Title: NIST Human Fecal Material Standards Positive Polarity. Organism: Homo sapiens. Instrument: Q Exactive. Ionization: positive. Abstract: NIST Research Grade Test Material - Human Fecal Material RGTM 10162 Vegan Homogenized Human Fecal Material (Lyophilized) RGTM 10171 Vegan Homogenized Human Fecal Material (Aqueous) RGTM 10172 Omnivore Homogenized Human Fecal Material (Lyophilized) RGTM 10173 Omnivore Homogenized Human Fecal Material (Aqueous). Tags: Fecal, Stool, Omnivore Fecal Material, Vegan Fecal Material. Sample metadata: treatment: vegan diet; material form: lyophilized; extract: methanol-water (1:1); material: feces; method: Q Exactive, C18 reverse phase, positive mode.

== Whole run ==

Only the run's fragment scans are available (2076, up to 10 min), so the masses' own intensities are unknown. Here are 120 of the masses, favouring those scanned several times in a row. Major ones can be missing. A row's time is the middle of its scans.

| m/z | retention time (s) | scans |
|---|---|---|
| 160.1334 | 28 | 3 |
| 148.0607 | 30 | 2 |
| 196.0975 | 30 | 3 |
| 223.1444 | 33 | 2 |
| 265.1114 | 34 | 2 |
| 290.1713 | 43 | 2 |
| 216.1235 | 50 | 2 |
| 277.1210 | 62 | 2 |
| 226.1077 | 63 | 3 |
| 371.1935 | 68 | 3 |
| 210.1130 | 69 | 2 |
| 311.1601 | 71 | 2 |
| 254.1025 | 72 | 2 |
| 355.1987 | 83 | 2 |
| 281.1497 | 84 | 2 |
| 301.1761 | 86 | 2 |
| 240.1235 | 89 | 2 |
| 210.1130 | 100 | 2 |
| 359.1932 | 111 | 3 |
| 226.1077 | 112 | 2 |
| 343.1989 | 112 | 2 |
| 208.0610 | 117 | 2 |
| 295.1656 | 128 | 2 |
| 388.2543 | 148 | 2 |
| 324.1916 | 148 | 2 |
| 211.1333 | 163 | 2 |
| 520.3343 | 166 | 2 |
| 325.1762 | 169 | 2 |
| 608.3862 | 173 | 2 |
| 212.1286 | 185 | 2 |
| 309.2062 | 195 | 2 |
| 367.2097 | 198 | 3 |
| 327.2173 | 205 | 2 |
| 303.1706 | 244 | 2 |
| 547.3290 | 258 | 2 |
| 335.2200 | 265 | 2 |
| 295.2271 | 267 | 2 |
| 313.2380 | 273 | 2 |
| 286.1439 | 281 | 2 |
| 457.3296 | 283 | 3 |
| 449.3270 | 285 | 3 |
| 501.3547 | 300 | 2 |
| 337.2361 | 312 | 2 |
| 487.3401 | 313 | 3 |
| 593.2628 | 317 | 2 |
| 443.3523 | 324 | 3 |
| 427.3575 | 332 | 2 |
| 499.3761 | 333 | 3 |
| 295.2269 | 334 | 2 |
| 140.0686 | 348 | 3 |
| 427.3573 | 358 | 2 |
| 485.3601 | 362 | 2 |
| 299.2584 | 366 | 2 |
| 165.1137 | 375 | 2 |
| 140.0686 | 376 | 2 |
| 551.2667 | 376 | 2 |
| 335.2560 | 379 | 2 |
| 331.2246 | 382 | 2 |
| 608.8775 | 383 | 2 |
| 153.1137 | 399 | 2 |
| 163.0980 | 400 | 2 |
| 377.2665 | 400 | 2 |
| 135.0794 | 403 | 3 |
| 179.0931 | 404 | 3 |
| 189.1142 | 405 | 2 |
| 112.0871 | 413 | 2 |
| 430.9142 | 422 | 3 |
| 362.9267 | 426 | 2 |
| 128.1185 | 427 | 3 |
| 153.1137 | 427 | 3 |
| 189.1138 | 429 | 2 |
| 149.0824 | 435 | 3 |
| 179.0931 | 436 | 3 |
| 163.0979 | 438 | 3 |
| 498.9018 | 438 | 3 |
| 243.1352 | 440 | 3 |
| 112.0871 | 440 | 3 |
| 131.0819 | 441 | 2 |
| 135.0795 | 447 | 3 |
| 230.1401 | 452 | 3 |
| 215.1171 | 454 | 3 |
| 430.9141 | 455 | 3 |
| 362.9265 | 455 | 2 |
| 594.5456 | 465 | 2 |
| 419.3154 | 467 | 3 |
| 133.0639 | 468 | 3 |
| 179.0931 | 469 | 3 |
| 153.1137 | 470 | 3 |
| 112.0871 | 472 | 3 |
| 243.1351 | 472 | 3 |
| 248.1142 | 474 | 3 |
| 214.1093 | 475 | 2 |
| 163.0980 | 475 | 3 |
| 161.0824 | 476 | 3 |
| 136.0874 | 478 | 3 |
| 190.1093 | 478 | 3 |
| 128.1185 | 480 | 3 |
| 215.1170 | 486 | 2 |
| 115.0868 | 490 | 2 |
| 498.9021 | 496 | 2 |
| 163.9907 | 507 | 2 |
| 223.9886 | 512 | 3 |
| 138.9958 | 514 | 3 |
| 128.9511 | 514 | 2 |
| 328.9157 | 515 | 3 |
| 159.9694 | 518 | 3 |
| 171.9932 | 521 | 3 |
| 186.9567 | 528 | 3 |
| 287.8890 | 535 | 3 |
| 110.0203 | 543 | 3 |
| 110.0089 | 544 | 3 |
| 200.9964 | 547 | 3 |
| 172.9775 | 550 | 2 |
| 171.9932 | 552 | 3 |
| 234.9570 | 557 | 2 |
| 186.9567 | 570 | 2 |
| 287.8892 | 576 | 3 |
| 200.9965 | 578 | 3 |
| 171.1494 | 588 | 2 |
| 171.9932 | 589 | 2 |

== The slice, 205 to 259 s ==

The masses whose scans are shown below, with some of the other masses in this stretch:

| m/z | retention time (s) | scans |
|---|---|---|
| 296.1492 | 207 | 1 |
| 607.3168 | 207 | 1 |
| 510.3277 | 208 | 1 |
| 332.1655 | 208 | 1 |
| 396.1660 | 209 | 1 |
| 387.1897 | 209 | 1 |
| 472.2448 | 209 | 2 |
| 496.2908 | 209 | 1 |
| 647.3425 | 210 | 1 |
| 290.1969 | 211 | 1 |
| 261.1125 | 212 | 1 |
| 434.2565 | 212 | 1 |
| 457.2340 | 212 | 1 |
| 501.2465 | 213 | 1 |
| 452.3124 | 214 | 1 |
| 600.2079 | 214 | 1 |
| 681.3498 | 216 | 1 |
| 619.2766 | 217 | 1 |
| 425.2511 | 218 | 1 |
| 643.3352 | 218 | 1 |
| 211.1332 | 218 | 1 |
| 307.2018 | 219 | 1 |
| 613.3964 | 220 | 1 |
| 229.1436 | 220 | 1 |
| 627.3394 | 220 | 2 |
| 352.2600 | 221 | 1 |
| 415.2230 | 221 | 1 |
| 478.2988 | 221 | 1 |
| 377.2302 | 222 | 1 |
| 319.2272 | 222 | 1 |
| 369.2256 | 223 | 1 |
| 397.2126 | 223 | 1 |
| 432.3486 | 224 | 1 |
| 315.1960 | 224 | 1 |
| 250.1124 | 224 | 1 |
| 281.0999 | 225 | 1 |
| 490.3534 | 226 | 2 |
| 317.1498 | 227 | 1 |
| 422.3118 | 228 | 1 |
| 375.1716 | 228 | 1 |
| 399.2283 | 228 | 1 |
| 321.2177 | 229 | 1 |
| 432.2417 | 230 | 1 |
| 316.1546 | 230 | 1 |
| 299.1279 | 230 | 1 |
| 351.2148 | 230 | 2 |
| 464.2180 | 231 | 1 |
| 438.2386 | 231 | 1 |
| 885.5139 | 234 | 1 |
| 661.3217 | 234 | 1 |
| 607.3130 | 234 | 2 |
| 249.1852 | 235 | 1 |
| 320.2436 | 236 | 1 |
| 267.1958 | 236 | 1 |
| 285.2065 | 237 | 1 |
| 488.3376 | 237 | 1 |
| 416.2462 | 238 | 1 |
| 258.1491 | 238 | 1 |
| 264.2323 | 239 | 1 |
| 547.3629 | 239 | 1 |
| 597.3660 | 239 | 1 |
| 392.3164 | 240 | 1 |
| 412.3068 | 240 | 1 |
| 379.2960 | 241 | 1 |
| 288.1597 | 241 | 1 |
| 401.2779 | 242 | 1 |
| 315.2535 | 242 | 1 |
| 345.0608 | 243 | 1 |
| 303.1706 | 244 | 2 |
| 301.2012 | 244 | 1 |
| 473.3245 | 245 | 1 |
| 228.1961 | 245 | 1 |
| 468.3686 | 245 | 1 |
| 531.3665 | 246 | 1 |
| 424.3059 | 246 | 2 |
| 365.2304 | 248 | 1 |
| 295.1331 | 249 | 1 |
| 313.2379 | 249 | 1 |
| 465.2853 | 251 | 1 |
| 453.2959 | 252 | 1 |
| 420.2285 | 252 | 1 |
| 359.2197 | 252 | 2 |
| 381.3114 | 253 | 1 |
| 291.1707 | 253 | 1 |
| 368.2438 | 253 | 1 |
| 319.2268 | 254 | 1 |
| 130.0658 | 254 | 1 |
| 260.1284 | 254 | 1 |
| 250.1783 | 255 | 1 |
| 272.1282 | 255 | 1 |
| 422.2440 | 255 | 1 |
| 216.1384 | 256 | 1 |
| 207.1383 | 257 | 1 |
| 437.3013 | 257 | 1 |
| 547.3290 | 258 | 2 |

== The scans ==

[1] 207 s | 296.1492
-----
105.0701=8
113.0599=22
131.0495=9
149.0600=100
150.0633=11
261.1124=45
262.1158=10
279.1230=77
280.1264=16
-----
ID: C15H22NO5+; most likely C15H18O5 as [M+NH4]+. No structure assigned. Estimated probability 0.99.
Structure candidates for C15H18O5 [M+NH4]+, most likely first:
0.12 CC(CC(=O)CC(C)c1ccc(C(=O)O)cc1)C(=O)O (in silico)
0.88 none of these
Peak formulas, by exact mass:
m/z 105.0701 C8H9+ (loss of C7H13NO5)
m/z 113.0599 C6H9O2+ (loss of C9H13NO3)
m/z 131.0495 C9H7O+ (loss of C6H15NO4)
m/z 149.0600 C9H9O2+ (loss of C6H13NO3)
m/z 261.1124 C15H17O4+ (loss of H2O + NH3)
m/z 279.1230 C15H19O5+ (loss of NH3)

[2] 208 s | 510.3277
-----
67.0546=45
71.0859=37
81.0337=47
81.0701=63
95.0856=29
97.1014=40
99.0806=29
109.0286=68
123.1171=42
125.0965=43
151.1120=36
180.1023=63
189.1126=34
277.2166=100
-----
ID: The ion is C24H48NO10+. Estimated probability 0.90.
Peak formulas, by exact mass:
m/z 67.0546 C5H7+
m/z 71.0859 C5H11+
m/z 81.0337 C5H5O+
m/z 81.0701 C6H9+
m/z 95.0856 C7H11+
m/z 97.1014 C7H13+
m/z 99.0806 C6H11O+
m/z 109.0286 C6H5O2+
m/z 123.1171 C9H15+
m/z 125.0965 C8H13O+
m/z 151.1120 C10H15O+
m/z 180.1023 C10H14NO2+
m/z 189.1126 C9H17O4+
m/z 277.2166 C18H29O2+

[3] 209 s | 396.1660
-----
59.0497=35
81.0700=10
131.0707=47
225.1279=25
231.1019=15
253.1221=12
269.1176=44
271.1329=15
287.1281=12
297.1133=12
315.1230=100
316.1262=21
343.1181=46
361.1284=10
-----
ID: C19H26NO8+; most likely C19H22O8 as [M+NH4]+. No structure assigned. Estimated probability 0.98.
Peak formulas, by exact mass:
m/z 59.0497 C3H7O+
m/z 81.0700 C6H9+
m/z 131.0707 C6H11O3+
m/z 225.1279 C16H17O+ (loss of C3H9NO7)
m/z 231.1019 C14H15O3+ (loss of C5H11NO5)
m/z 253.1221 C17H17O2+
m/z 269.1176 C17H17O3+
m/z 271.1329 C17H19O3+ (loss of C2H7NO5)
m/z 287.1281 C17H19O4+ (loss of C2H7NO4)
m/z 297.1133 C18H17O4+
m/z 315.1230 C18H19O5+
m/z 343.1181 C19H19O6+ (loss of 2 H2O + NH3)
m/z 361.1284 C19H21O7+ (loss of H2O + NH3)

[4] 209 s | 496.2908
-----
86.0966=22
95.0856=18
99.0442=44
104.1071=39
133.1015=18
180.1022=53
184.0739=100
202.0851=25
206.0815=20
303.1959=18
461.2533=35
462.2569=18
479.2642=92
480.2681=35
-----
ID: Formula only (level 4): ion C26H42NO8+; adduct uncertain.
Peak formulas, by exact mass:
m/z 95.0856 C7H11+
m/z 99.0442 C5H7O2+
m/z 133.1015 C10H13+
m/z 180.1022 C10H14NO2+
m/z 206.0815 C11H12NO3+
m/z 303.1959 C19H27O3+ (loss of C7H15NO5)
m/z 461.2533 C26H37O7+ (loss of H2O + NH3)
m/z 479.2642 C26H39O8+ (loss of NH3)

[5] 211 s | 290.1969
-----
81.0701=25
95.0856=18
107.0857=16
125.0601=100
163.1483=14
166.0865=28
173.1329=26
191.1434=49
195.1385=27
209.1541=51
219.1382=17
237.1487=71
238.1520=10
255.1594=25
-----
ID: C14H28NO5+; most likely C14H24O5 as [M+NH4]+. No structure assigned. Estimated probability 0.98.
Peak formulas, by exact mass:
m/z 81.0701 C6H9+
m/z 95.0856 C7H11+ (loss of C7H17NO5)
m/z 107.0857 C8H11+
m/z 125.0601 C7H9O2+
m/z 163.1483 C12H19+
m/z 173.1329 C13H17+
m/z 191.1434 C13H19O+
m/z 195.1385 C12H19O2+
m/z 209.1541 C13H21O2+
m/z 219.1382 C14H19O2+
m/z 237.1487 C14H21O3+ (loss of 2 H2O + NH3)
m/z 255.1594 C14H23O4+ (loss of H2O + NH3)

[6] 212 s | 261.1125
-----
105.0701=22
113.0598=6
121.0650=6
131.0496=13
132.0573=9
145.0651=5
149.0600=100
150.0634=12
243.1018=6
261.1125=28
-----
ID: Appears at about the same time as scan 1, and together they fit one molecule, C15H18O5, as [M+NH4]+ there and [M+H-H2O]+ here. The ion is then C15H17O4+.
Peak formulas, by exact mass:
m/z 105.0701 C8H9+ (loss of C7H8O4)
m/z 113.0598 C6H9O2+ (loss of C9H8O2)
m/z 121.0650 C8H9O+ (loss of C7H8O3)
m/z 131.0496 C9H7O+ (loss of C6H10O3)
m/z 145.0651 C10H9O+ (loss of C5H8O3)
m/z 149.0600 C9H9O2+ (loss of C6H8O2)
m/z 243.1018 C15H15O3+ (loss of H2O)
m/z 261.1125 C15H17O4+ precursor

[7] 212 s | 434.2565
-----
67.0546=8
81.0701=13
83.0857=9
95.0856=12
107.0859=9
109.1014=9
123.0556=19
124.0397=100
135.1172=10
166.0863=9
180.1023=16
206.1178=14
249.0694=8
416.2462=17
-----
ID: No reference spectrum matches. Formula candidates: C25H32N5O2+ 0.33; C21H40NO6S+ 0.09. Mass differences fit H2O to 416.2462. Low-mass fragments fit 135.1172 C10H15+, 124.0397 C6H6NO2+, 123.0556 C6H7N2O+, 109.1014 C8H13+, 107.0859 C8H11+, 95.0856 C7H11+, 83.0857 C6H11+, 81.0701 C6H9+, 67.0546 C5H7+.

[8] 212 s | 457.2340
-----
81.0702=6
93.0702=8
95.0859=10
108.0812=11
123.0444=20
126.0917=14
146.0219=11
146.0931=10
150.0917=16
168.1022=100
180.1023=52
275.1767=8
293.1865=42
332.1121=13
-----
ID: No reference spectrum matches. No confident formula. Low-mass fragments fit 168.1022 C9H14NO2+, 150.0917 C9H12NO+, 146.0931 C5H12N3O2+, 126.0917 C7H12NO+, 123.0444 C7H7O2+, 108.0812 C7H10N+, 95.0859 C7H11+, 93.0702 C7H9+, 81.0702 C6H9+.

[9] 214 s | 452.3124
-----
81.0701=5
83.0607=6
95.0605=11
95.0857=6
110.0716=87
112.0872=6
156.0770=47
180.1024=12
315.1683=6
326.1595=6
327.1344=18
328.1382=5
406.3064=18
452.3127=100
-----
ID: C24H42N3O5+; most likely C24H41N3O5 as [M+H]+. No structure assigned. Estimated probability 0.88.
Structure candidates for C24H41N3O5 [M+H]+, most likely first:
0.12 O=C(O)CCCCCCCCCCCCCCCCC(=O)NC(Cc1cnc[nH]1)C(=O)O (in silico)
0.04 O=C(CCCCCCCC1OC1CCCCCCCCO)NC(Cc1cnc[nH]1)C(=O)O (in silico)
0.84 none of these
Peak formulas, by exact mass:
m/z 81.0701 C6H9+
m/z 83.0607 C4H7N2+
m/z 95.0605 C5H7N2+
m/z 95.0857 C7H11+
m/z 110.0716 C5H8N3+
m/z 112.0872 C5H10N3+
m/z 156.0770 C6H10N3O2+
m/z 180.1024 C10H14NO2+
m/z 406.3064 C23H40N3O3+ (loss of CH2O2)
m/z 452.3127 C24H42N3O5+ precursor

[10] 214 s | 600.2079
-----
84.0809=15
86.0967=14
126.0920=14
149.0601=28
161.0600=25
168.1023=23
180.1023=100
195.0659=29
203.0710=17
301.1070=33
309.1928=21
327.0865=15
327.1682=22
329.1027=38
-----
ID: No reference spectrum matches. No confident formula. Low-mass fragments fit 168.1023 C9H14NO2+, 126.0920 C7H12NO+, 86.0967 C5H12N+, 84.0809 C5H10N+. Commonly read as 84.0809 (lysine or pipecolate immonium), though other structures fit.

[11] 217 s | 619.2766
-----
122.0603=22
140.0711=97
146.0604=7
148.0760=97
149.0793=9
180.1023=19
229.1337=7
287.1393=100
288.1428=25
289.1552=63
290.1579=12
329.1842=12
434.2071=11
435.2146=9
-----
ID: C33H39N4O8+; most likely C33H38N4O8 as [M+H]+. No structure assigned. Estimated probability 0.90.
Structure candidates for C33H38N4O8 [M+H]+, most likely first:
0.19 C=CC1=C(C)C(Cc2[nH]c(C3c4[nH]c(CC5NC(=O)C(C)=C5CCO)c(C)c4C(=O)C3C(=O)O)c(CCC(=O)O)c2C)NC1=O (in silico)
0.81 none of these
Peak formulas, by exact mass:
m/z 122.0603 C7H8NO+
m/z 140.0711 C7H10NO2+
m/z 146.0604 C9H8NO+
m/z 148.0760 C9H10NO+
m/z 180.1023 C10H14NO2+
m/z 229.1337 C14H17N2O+
m/z 287.1393 C16H19N2O3+
m/z 289.1552 C16H21N2O3+
m/z 329.1842 C16H27NO6+•
m/z 434.2071 C25H28N3O4+ (loss of C8H11NO4)
m/z 435.2146 C22H31N2O7+ (loss of C11H8N2O)

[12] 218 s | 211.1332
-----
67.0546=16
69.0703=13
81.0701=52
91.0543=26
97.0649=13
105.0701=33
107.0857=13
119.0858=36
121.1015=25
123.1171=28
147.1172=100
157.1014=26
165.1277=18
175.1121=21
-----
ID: The ion is C12H19O3+. Estimated probability 1.00.
Peak formulas, by exact mass:
m/z 67.0546 C5H7+ (loss of C7H12O3)
m/z 69.0703 C5H9+ (loss of C7H10O3)
m/z 81.0701 C6H9+ (loss of C6H10O3)
m/z 91.0543 C7H7+ (loss of C5H12O3)
m/z 97.0649 C6H9O+ (loss of C6H10O2)
m/z 105.0701 C8H9+ (loss of C4H10O3)
m/z 107.0857 C8H11+ (loss of C4H8O3)
m/z 119.0858 C9H11+ (loss of C3H8O3)
m/z 121.1015 C9H13+ (loss of C3H6O3)
m/z 123.1171 C9H15+ (loss of C3H4O3)
m/z 147.1172 C11H15+ (loss of CH2O2 + H2O)
m/z 157.1014 C12H13+ (loss of 3 H2O)
m/z 165.1277 C11H17O+ (loss of CH2O2)
m/z 175.1121 C12H15O+ (loss of 2 H2O)

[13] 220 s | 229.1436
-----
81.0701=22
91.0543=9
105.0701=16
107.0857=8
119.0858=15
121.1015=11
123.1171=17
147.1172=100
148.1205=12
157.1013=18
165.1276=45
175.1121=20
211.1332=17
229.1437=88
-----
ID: Probably FA 12:2;O2, C12H20O4, as [M+H]+. Estimated probability 0.75.
Peak formulas, by exact mass:
m/z 81.0701 C6H9+ (loss of C6H12O4)
m/z 91.0543 C7H7+
m/z 105.0701 C8H9+
m/z 107.0857 C8H11+ (loss of C4H10O4)
m/z 119.0858 C9H11+
m/z 121.1015 C9H13+ (loss of C3H8O4)
m/z 123.1171 C9H15+ (loss of C3H6O4)
m/z 147.1172 C11H15+
m/z 157.1013 C12H13+
m/z 165.1276 C11H17O+ (loss of CH2O2 + H2O)
m/z 175.1121 C12H15O+ (loss of 3 H2O)
m/z 211.1332 C12H19O3+ (loss of H2O)
m/z 229.1437 C12H21O4+ precursor

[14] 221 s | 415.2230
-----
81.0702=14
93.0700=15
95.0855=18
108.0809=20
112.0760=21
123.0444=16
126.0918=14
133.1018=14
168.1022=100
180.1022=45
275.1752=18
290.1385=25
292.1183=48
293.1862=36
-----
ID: Tentative composition C23H31N2O5+. Estimated probability 0.81.
Peak formulas, by exact mass:
m/z 81.0702 C6H9+
m/z 93.0700 C7H9+
m/z 95.0855 C7H11+
m/z 108.0809 C7H10N+
m/z 112.0760 C6H10NO+
m/z 123.0444 C7H7O2+
m/z 126.0918 C7H12NO+
m/z 133.1018 C10H13+
m/z 168.1022 C9H14NO2+
m/z 180.1022 C10H14NO2+
m/z 275.1752 C16H23N2O2+ (loss of C7H8O3)
m/z 290.1385 C16H20NO4+ (loss of C7H11NO)
m/z 292.1183 C15H18NO5+ (loss of C8H13N)
m/z 293.1862 C16H25N2O3+ (loss of C7H6O2)

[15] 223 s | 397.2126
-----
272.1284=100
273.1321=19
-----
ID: Tentative composition C23H29N2O4+. Another ion of the same compound would help confirm this. Estimated probability 0.77.
Peak formulas, by exact mass:
m/z 272.1284 C16H18NO3+ (loss of C7H11NO)

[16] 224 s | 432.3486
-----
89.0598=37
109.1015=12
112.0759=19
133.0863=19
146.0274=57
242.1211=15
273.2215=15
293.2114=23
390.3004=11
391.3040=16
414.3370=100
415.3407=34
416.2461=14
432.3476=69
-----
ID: C27H46NO3+; most likely C27H45NO3 as [M+H]+. No structure assigned. Estimated probability 0.96. Likely class: Steroids and steroid derivatives.
Peak formulas, by exact mass:
m/z 109.1015 C8H13+
m/z 112.0759 C6H10NO+
m/z 273.2215 C19H29O+ (loss of C8H17NO2)
m/z 293.2114 C18H29O3+ (loss of C9H17N)
m/z 390.3004 C24H40NO3+ (loss of C3H6)
m/z 414.3370 C27H44NO2+ (loss of H2O)
m/z 432.3476 C27H46NO3+ precursor

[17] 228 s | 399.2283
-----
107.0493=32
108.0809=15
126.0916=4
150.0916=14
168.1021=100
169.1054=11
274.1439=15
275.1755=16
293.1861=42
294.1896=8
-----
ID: C23H31N2O4+; most likely C23H30N2O4 as [M+H]+. No structure assigned. Estimated probability 0.85.
Peak formulas, by exact mass:
m/z 107.0493 C7H7O+
m/z 108.0809 C7H10N+
m/z 150.0916 C9H12NO+
m/z 168.1021 C9H14NO2+
m/z 274.1439 C16H20NO3+ (loss of C7H11NO)
m/z 275.1755 C16H23N2O2+ (loss of C7H8O2)
m/z 293.1861 C16H25N2O3+ (loss of C7H6O)

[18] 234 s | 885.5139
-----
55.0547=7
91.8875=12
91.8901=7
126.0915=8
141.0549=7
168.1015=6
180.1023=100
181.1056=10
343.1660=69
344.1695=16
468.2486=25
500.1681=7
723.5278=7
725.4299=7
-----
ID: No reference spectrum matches. No confident formula. Low-mass fragments fit 141.0549 C7H9O3+, 126.0915 C7H12NO+, 55.0547 C4H7+.

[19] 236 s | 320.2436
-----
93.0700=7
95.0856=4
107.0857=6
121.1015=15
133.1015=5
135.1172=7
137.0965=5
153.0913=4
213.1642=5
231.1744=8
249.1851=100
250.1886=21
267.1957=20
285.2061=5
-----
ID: C16H34NO5+; most likely C16H30O5 as [M+NH4]+. No structure assigned. Estimated probability 0.99.
Peak formulas, by exact mass:
m/z 93.0700 C7H9+
m/z 95.0856 C7H11+
m/z 107.0857 C8H11+
m/z 121.1015 C9H13+
m/z 133.1015 C10H13+
m/z 135.1172 C10H15+
m/z 137.0965 C9H13O+
m/z 153.0913 C9H13O2+
m/z 231.1744 C16H23O+
m/z 249.1851 C16H25O2+
m/z 267.1957 C16H27O3+ (loss of 2 H2O + NH3)
m/z 285.2061 C16H29O4+ (loss of H2O + NH3)

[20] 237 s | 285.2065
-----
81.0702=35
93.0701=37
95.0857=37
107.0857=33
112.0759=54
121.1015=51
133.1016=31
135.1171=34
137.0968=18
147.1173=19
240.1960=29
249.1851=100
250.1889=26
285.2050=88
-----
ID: Appears at about the same time as scan 19, and the two masses fit one molecule, C16H30O5, as [M+NH4]+ there and [M+H-H2O]+ here. So this ion is probably C16H29O4+.
Peak formulas, by exact mass:
m/z 81.0702 C6H9+
m/z 93.0701 C7H9+ (loss of C9H20O4)
m/z 95.0857 C7H11+ (loss of C9H18O4)
m/z 107.0857 C8H11+ (loss of C8H18O4)
m/z 121.1015 C9H13+ (loss of C7H16O4)
m/z 133.1016 C10H13+
m/z 135.1171 C10H15+ (loss of C6H14O4)
m/z 137.0968 C9H13O+ (loss of C7H16O3)
m/z 147.1173 C11H15+
m/z 249.1851 C16H25O2+ (loss of 2 H2O)
m/z 285.2050 C16H29O4+ precursor

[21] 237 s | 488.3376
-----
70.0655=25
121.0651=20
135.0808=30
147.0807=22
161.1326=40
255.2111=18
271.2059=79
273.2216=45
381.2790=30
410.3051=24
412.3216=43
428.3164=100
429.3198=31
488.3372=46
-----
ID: The ion is C29H46NO5+. Estimated probability 0.99. Likely class: Steroids and steroid derivatives.
Peak formulas, by exact mass:
m/z 70.0655 C4H8N+
m/z 121.0651 C8H9O+
m/z 135.0808 C9H11O+
m/z 147.0807 C10H11O+
m/z 161.1326 C12H17+
m/z 255.2111 C19H27+
m/z 271.2059 C19H27O+
m/z 273.2216 C19H29O+
m/z 381.2790 C26H37O2+ (loss of C3H9NO3)
m/z 410.3051 C27H40NO2+ (loss of C2H6O3)
m/z 412.3216 C27H42NO2+ (loss of C2H4O3)
m/z 428.3164 C27H42NO3+ (loss of C2H4O2)
m/z 488.3372 C29H46NO5+ precursor

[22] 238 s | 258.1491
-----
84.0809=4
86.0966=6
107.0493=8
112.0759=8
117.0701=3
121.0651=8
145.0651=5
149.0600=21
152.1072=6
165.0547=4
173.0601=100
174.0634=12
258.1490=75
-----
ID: The ion is C16H20NO2+. Estimated probability 1.00. Likely class: Piperidines.
Peak formulas, by exact mass:
m/z 84.0809 C5H10N+ (loss of C11H10O2)
m/z 86.0966 C5H12N+ (loss of C11H8O2)
m/z 107.0493 C7H7O+ (loss of C9H13NO)
m/z 112.0759 C6H10NO+ (loss of C10H10O)
m/z 121.0651 C8H9O+ (loss of C8H11NO)
m/z 145.0651 C10H9O+ (loss of C6H11NO)
m/z 149.0600 C9H9O2+ (loss of C7H11N)
m/z 152.1072 C9H14NO+ (loss of C7H6O)
m/z 173.0601 C11H9O2+ (loss of C5H11N)
m/z 258.1490 C16H20NO2+ precursor

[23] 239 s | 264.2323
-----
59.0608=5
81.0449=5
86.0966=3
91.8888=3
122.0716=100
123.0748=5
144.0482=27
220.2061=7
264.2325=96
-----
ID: Tentative composition C17H30NO+. This spectrum alone may not be enough to confirm it.

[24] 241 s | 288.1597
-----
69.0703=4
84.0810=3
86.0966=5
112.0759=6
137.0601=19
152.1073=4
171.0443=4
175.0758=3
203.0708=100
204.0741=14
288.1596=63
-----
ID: The ion is C17H22NO3+. Estimated probability 1.00. Likely class: Phenols.
Peak formulas, by exact mass:
m/z 86.0966 C5H12N+
m/z 112.0759 C6H10NO+ (loss of C11H12O2)
m/z 137.0601 C8H9O2+ (loss of C9H13NO)
m/z 203.0708 C12H11O3+ (loss of C5H11N)
m/z 288.1596 C17H22NO3+ precursor

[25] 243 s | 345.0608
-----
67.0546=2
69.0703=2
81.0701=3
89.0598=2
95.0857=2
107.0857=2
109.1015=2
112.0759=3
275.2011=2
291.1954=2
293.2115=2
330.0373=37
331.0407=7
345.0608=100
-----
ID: C17H13O8+; most likely C17H12O8 as [M+H]+. No structure assigned. Estimated probability 0.94.
Peak formulas, by exact mass:
m/z 67.0546 C5H7+
m/z 330.0373 C16H10O8+•
m/z 345.0608 C17H13O8+ precursor

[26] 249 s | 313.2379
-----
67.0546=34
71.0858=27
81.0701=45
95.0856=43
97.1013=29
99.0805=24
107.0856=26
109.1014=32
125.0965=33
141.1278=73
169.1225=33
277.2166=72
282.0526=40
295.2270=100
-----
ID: The ion is C18H33O4+. Estimated probability 1.00.
Structure candidates for C18H32O4 [M+H]+, most likely first:
0.08 CCCCCC(=O)CCCC(=O)CCCCCCCC(=O)O (in silico)
0.92 none of these
Peak formulas, by exact mass:
m/z 67.0546 C5H7+
m/z 71.0858 C5H11+
m/z 81.0701 C6H9+
m/z 95.0856 C7H11+
m/z 97.1013 C7H13+
m/z 99.0805 C6H11O+
m/z 107.0856 C8H11+
m/z 109.1014 C8H13+
m/z 125.0965 C8H13O+ (loss of C10H20O3)
m/z 141.1278 C9H17O+ (loss of C9H16O3)
m/z 169.1225 C10H17O2+ (loss of C8H16O2)
m/z 277.2166 C18H29O2+ (loss of 2 H2O)
m/z 295.2270 C18H31O3+ (loss of H2O)

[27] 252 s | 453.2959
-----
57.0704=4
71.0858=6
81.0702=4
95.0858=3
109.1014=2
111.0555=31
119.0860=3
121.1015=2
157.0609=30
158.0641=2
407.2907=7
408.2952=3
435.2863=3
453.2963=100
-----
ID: The ion is C24H41N2O6+. Estimated probability 0.92.
Peak formulas, by exact mass:
m/z 57.0704 C4H9+
m/z 71.0858 C5H11+
m/z 81.0702 C6H9+
m/z 95.0858 C7H11+
m/z 109.1014 C8H13+
m/z 111.0555 C5H7N2O+
m/z 119.0860 C9H11+
m/z 121.1015 C9H13+
m/z 157.0609 C6H9N2O3+
m/z 407.2907 C23H39N2O4+ (loss of CH2O2)
m/z 435.2863 C24H39N2O5+ (loss of H2O)
m/z 453.2963 C24H41N2O6+ precursor

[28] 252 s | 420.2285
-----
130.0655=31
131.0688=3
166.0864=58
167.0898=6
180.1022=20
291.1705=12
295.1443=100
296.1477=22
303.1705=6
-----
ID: Tentative composition C25H30N3O3+. Estimated probability 0.61.
Peak formulas, by exact mass:
m/z 130.0655 C9H8N+
m/z 166.0864 C9H12NO2+
m/z 180.1022 C10H14NO2+
m/z 291.1705 C16H23N2O3+ (loss of C9H7N)
m/z 295.1443 C18H19N2O2+ (loss of C7H11NO)
m/z 303.1705 C17H23N2O3+ (loss of C8H7N)

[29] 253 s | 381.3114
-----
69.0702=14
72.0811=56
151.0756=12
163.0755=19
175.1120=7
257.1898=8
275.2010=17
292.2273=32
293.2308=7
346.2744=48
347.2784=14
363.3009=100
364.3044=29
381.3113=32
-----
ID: C22H41N2O3+; most likely C22H40N2O3 as [M+H]+. No structure assigned. Estimated probability 0.94.
Peak formulas, by exact mass:
m/z 69.0702 C5H9+
m/z 72.0811 C4H10N+
m/z 151.0756 C9H11O2+
m/z 163.0755 C10H11O2+
m/z 175.1120 C12H15O+
m/z 292.2273 C18H30NO2+ (loss of C4H11NO)
m/z 346.2744 C22H36NO2+ (loss of H2O + NH3)
m/z 363.3009 C22H39N2O2+ (loss of H2O)
m/z 381.3113 C22H41N2O3+ precursor

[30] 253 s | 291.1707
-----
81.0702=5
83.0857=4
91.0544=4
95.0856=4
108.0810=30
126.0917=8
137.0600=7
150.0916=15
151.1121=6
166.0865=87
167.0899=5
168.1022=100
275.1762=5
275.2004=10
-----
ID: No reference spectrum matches. Formula candidates: C16H23N2O3+ 0.55. If right, neutral C16H22N2O3, [M+H]+. Assuming C16H23N2O3+: assigned ions: 168.1022 C9H14NO2+, 166.0865 C9H12NO2+, 151.1121 C10H15O+, 150.0916 C9H12NO+, 137.0600 C8H9O2+, 126.0917 C7H12NO+, 108.0810 C7H10N+, 95.0856 C7H11+, 91.0544 C7H7+, 83.0857 C6H11+, 81.0702 C6H9+.

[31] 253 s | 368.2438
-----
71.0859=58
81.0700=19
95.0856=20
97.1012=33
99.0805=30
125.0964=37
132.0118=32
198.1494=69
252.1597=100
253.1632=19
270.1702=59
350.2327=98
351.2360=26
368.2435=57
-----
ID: Tentative composition C20H34NO5+. Estimated probability 0.89.
Peak formulas, by exact mass:
m/z 71.0859 C5H11+
m/z 81.0700 C6H9+
m/z 95.0856 C7H11+
m/z 97.1012 C7H13+
m/z 99.0805 C6H11O+
m/z 125.0964 C8H13O+
m/z 198.1494 C11H20NO2+ (loss of C9H14O3)
m/z 252.1597 C14H22NO3+ (loss of C6H12O2)
m/z 270.1702 C14H24NO4+ (loss of C6H10O)
m/z 350.2327 C20H32NO4+ (loss of H2O)
m/z 368.2435 C20H34NO5+ precursor

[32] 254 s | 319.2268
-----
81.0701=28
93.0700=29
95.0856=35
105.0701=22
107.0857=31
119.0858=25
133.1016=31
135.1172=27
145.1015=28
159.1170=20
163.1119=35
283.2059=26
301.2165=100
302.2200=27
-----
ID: The ion is C20H31O3+. Estimated probability 0.99.
Peak formulas, by exact mass:
m/z 81.0701 C6H9+
m/z 93.0700 C7H9+
m/z 95.0856 C7H11+
m/z 105.0701 C8H9+
m/z 107.0857 C8H11+
m/z 119.0858 C9H11+
m/z 133.1016 C10H13+ (loss of C10H18O3)
m/z 135.1172 C10H15+ (loss of C10H16O3)
m/z 145.1015 C11H13+ (loss of C9H18O3)
m/z 159.1170 C12H15+ (loss of C8H16O3)
m/z 163.1119 C11H15O+ (loss of C9H16O2)
m/z 283.2059 C20H27O+ (loss of 2 H2O)
m/z 301.2165 C20H29O2+ (loss of H2O)

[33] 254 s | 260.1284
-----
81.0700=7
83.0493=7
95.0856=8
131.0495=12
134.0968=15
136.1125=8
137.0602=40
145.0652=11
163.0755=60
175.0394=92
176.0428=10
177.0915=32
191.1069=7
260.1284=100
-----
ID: The ion is C15H18NO3+. Estimated probability 1.00.
Peak formulas, by exact mass:
m/z 81.0700 C6H9+ (loss of C9H9NO3)
m/z 83.0493 C5H7O+ (loss of C10H11NO2)
m/z 95.0856 C7H11+ (loss of C8H7NO3)
m/z 131.0495 C9H7O+ (loss of C6H11NO2)
m/z 134.0968 C9H12N+ (loss of C6H6O3)
m/z 136.1125 C9H14N+ (loss of C6H4O3)
m/z 137.0602 C8H9O2+ (loss of C7H9NO)
m/z 145.0652 C10H9O+ (loss of C5H9NO2)
m/z 163.0755 C10H11O2+ (loss of C5H7NO)
m/z 175.0394 C10H7O3+ (loss of C5H11N)
m/z 177.0915 C11H13O2+ (loss of C4H5NO)
m/z 191.1069 C12H15O2+ (loss of C3H3NO)
m/z 260.1284 C15H18NO3+ precursor

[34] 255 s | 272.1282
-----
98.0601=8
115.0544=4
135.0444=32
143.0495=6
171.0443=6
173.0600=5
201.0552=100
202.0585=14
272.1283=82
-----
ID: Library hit: Piperyline; C16H17NO3; [M+H]+; O=C(C=CC=Cc1ccc2c(c1)OCO2)N1CCCC1. A positional isomer or stereoisomer could give the same spectrum.
Peak formulas, by exact mass:
m/z 98.0601 C5H8NO+ from *C(=O)N1CCCC1
m/z 115.0544 C9H7+ (loss of C7H11NO3)
m/z 135.0444 C8H7O2+ (loss of C8H11NO)
m/z 143.0495 C10H7O+ (loss of C6H11NO2)
m/z 171.0443 C11H7O2+ (loss of C5H11NO)
m/z 173.0600 C11H9O2+ from *C=CC=Cc1ccc2c(c1)OCO2
m/z 201.0552 C12H9O3+ from *C(=O)C=CC=Cc1ccc2c(c1)OCO2
m/z 272.1283 C16H18NO3+ precursor

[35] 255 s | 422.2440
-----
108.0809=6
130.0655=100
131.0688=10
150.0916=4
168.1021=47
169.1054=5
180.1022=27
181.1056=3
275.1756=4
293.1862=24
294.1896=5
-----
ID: The ion is C25H32N3O3+. Estimated probability 0.94.
Peak formulas, by exact mass:
m/z 108.0809 C7H10N+
m/z 130.0655 C9H8N+
m/z 168.1021 C9H14NO2+
m/z 180.1022 C10H14NO2+
m/z 293.1862 C16H25N2O3+ (loss of C9H7N)

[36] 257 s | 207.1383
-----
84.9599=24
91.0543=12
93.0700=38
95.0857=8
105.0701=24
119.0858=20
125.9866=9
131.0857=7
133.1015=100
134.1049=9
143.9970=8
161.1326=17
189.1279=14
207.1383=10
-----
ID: The ion is C13H19O2+. Estimated probability 1.00.
Peak formulas, by exact mass:
m/z 91.0543 C7H7+ (loss of C6H12O2)
m/z 93.0700 C7H9+ (loss of C6H10O2)
m/z 95.0857 C7H11+ (loss of C6H8O2)
m/z 105.0701 C8H9+ (loss of C5H10O2)
m/z 119.0858 C9H11+ (loss of C4H8O2)
m/z 131.0857 C10H11+ (loss of C3H8O2)
m/z 133.1015 C10H13+ (loss of C3H6O2)
m/z 161.1326 C12H17+ (loss of CH2O2)
m/z 189.1279 C13H17O+ (loss of H2O)
m/z 207.1383 C13H19O2+ precursor

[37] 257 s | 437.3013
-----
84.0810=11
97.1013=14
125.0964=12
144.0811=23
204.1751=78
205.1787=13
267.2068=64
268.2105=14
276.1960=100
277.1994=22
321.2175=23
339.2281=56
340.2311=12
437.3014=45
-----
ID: Tentative composition C24H41N2O5+. Estimated probability 0.64.
Peak formulas, by exact mass:
m/z 84.0810 C5H10N+
m/z 97.1013 C7H13+
m/z 125.0964 C8H13O+
m/z 144.0811 C10H10N+
m/z 204.1751 C14H22N+
m/z 267.2068 C15H27N2O2+ (loss of C9H14O3)
m/z 276.1960 C17H26NO2+ (loss of C7H15NO3)
m/z 321.2175 C18H29N2O3+ (loss of C6H12O2)
m/z 339.2281 C18H31N2O4+ (loss of C6H10O)
m/z 437.3014 C24H41N2O5+ precursor

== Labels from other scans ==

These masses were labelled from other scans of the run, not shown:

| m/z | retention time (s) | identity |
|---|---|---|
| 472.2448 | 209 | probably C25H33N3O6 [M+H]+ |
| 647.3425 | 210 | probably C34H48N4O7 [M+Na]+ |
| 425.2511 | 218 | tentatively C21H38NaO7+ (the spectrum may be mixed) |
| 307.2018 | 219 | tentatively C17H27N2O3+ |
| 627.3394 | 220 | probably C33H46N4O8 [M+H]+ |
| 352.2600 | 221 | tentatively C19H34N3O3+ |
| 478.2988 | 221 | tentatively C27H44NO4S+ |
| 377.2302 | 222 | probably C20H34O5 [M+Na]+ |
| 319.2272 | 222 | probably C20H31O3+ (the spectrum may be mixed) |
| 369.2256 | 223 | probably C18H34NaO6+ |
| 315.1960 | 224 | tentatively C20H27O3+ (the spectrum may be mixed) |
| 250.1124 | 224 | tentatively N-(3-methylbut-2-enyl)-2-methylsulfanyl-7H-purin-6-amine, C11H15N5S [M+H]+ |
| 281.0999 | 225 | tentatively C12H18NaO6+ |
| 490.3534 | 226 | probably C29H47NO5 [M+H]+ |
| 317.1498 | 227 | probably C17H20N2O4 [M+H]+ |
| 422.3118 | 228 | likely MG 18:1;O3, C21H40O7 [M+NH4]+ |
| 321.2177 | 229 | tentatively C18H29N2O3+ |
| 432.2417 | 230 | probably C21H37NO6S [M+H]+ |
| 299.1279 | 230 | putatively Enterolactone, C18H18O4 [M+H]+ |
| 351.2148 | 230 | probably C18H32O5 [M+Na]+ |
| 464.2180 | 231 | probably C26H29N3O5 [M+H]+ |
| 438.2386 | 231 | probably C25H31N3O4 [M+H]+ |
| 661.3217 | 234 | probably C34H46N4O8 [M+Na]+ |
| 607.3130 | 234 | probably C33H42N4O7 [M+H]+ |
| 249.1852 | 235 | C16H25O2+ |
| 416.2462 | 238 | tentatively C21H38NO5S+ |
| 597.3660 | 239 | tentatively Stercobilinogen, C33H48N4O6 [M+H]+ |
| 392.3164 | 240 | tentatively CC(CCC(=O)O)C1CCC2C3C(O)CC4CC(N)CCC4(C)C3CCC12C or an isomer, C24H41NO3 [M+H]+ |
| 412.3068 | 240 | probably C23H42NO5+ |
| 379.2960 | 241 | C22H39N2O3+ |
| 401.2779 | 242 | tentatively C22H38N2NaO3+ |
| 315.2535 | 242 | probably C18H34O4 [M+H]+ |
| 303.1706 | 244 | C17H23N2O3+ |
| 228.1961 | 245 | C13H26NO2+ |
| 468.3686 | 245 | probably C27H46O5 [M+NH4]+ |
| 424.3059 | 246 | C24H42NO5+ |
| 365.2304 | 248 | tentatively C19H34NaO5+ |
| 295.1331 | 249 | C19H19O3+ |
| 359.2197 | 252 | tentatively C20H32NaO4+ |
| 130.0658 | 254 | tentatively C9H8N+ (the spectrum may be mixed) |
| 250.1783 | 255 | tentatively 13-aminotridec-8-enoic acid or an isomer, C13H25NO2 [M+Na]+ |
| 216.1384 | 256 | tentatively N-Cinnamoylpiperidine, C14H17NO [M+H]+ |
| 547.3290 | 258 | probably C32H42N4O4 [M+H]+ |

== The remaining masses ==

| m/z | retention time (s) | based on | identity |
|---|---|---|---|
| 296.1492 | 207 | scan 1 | probably C15H18O5 [M+NH4]+ |
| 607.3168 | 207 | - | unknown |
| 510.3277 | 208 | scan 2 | C24H48NO10+ |
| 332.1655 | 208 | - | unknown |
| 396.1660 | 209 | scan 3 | probably C19H22O8 [M+NH4]+ |
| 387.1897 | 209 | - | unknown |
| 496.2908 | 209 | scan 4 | C26H42NO8+ |
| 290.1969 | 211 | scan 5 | probably C14H24O5 [M+NH4]+ |
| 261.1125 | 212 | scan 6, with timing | probably [M+H-H2O]+ of the molecule that gives 296.1492 (C15H18O5) |
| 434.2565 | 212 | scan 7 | unknown |
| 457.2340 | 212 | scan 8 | unknown |
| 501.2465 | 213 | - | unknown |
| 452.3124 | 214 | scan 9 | probably C24H41N3O5 [M+H]+ |
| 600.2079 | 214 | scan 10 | unknown |
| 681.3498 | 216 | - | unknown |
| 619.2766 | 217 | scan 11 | probably C33H38N4O8 [M+H]+ |
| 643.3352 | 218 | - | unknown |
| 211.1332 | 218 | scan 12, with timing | probably [M+H-H2O]+ of the molecule that gives 229.1436 (likely FA 12:2;O2) |
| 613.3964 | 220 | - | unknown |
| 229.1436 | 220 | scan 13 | likely FA 12:2;O2, C12H20O4 [M+H]+ |
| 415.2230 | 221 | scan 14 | tentatively C23H31N2O5+ |
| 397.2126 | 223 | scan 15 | tentatively C23H29N2O4+ |
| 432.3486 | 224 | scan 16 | probably C27H45NO3 [M+H]+ |
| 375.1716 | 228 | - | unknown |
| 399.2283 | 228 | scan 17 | probably C23H30N2O4 [M+H]+ |
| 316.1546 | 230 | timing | probably [M+NH4]+ of the molecule that gives 299.1279 (putatively Enterolactone) |
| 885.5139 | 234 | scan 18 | unknown |
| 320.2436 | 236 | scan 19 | probably C16H30O5 [M+NH4]+ |
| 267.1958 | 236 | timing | probably [M+H-2H2O]+ of the molecule that gives 320.2436 (C16H30O5) |
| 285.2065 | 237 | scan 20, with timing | probably [M+H-H2O]+ of the molecule that gives 320.2436 (C16H30O5) |
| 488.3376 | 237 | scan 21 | C29H46NO5+ |
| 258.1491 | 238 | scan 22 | C16H20NO2+ |
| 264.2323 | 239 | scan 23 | tentatively C17H30NO+ |
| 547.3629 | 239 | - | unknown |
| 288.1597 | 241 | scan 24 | C17H22NO3+ |
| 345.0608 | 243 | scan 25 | probably C17H12O8 [M+H]+ |
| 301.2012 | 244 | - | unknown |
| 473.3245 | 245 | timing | probably [M+Na]+ of the molecule that gives 468.3686 (C27H46O5) |
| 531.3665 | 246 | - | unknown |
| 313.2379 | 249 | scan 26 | C18H33O4+ |
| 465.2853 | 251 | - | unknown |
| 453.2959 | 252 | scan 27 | C24H41N2O6+ |
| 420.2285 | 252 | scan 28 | tentatively C25H30N3O3+ |
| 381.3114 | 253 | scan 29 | probably C22H40N2O3 [M+H]+ |
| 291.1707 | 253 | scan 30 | unknown |
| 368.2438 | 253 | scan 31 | tentatively C20H34NO5+ |
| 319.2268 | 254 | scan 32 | C20H31O3+ |
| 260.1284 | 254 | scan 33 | C15H18NO3+ |
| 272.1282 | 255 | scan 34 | putatively Piperyline, C16H17NO3 [M+H]+ |
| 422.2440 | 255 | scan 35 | C25H32N3O3+ |
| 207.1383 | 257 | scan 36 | C13H19O2+ |
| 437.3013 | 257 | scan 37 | tentatively C24H41N2O5+ |

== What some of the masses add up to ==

- At 207 s, 2 masses probably come from one molecule, C15H18O5: 296.1492 [M+NH4]+ and 261.1125 [M+H-H2O]+.
- At 220 s, 2 masses probably come from one molecule, likely FA 12:2;O2 (C12H20O4): 229.1436 [M+H]+ and 211.1332 [M+H-H2O]+.
- At 230 s, 2 masses probably come from one molecule, putatively Enterolactone (C18H18O4): 299.1279 [M+H]+ and 316.1546 [M+NH4]+.
- At 236 s, 3 masses probably come from one molecule, C16H30O5: 320.2436 [M+NH4]+, 285.2065 [M+H-H2O]+ and 267.1958 [M+H-2H2O]+.
- At 245 s, 2 masses probably come from one molecule, C27H46O5: 468.3686 [M+NH4]+ and 473.3245 [M+Na]+.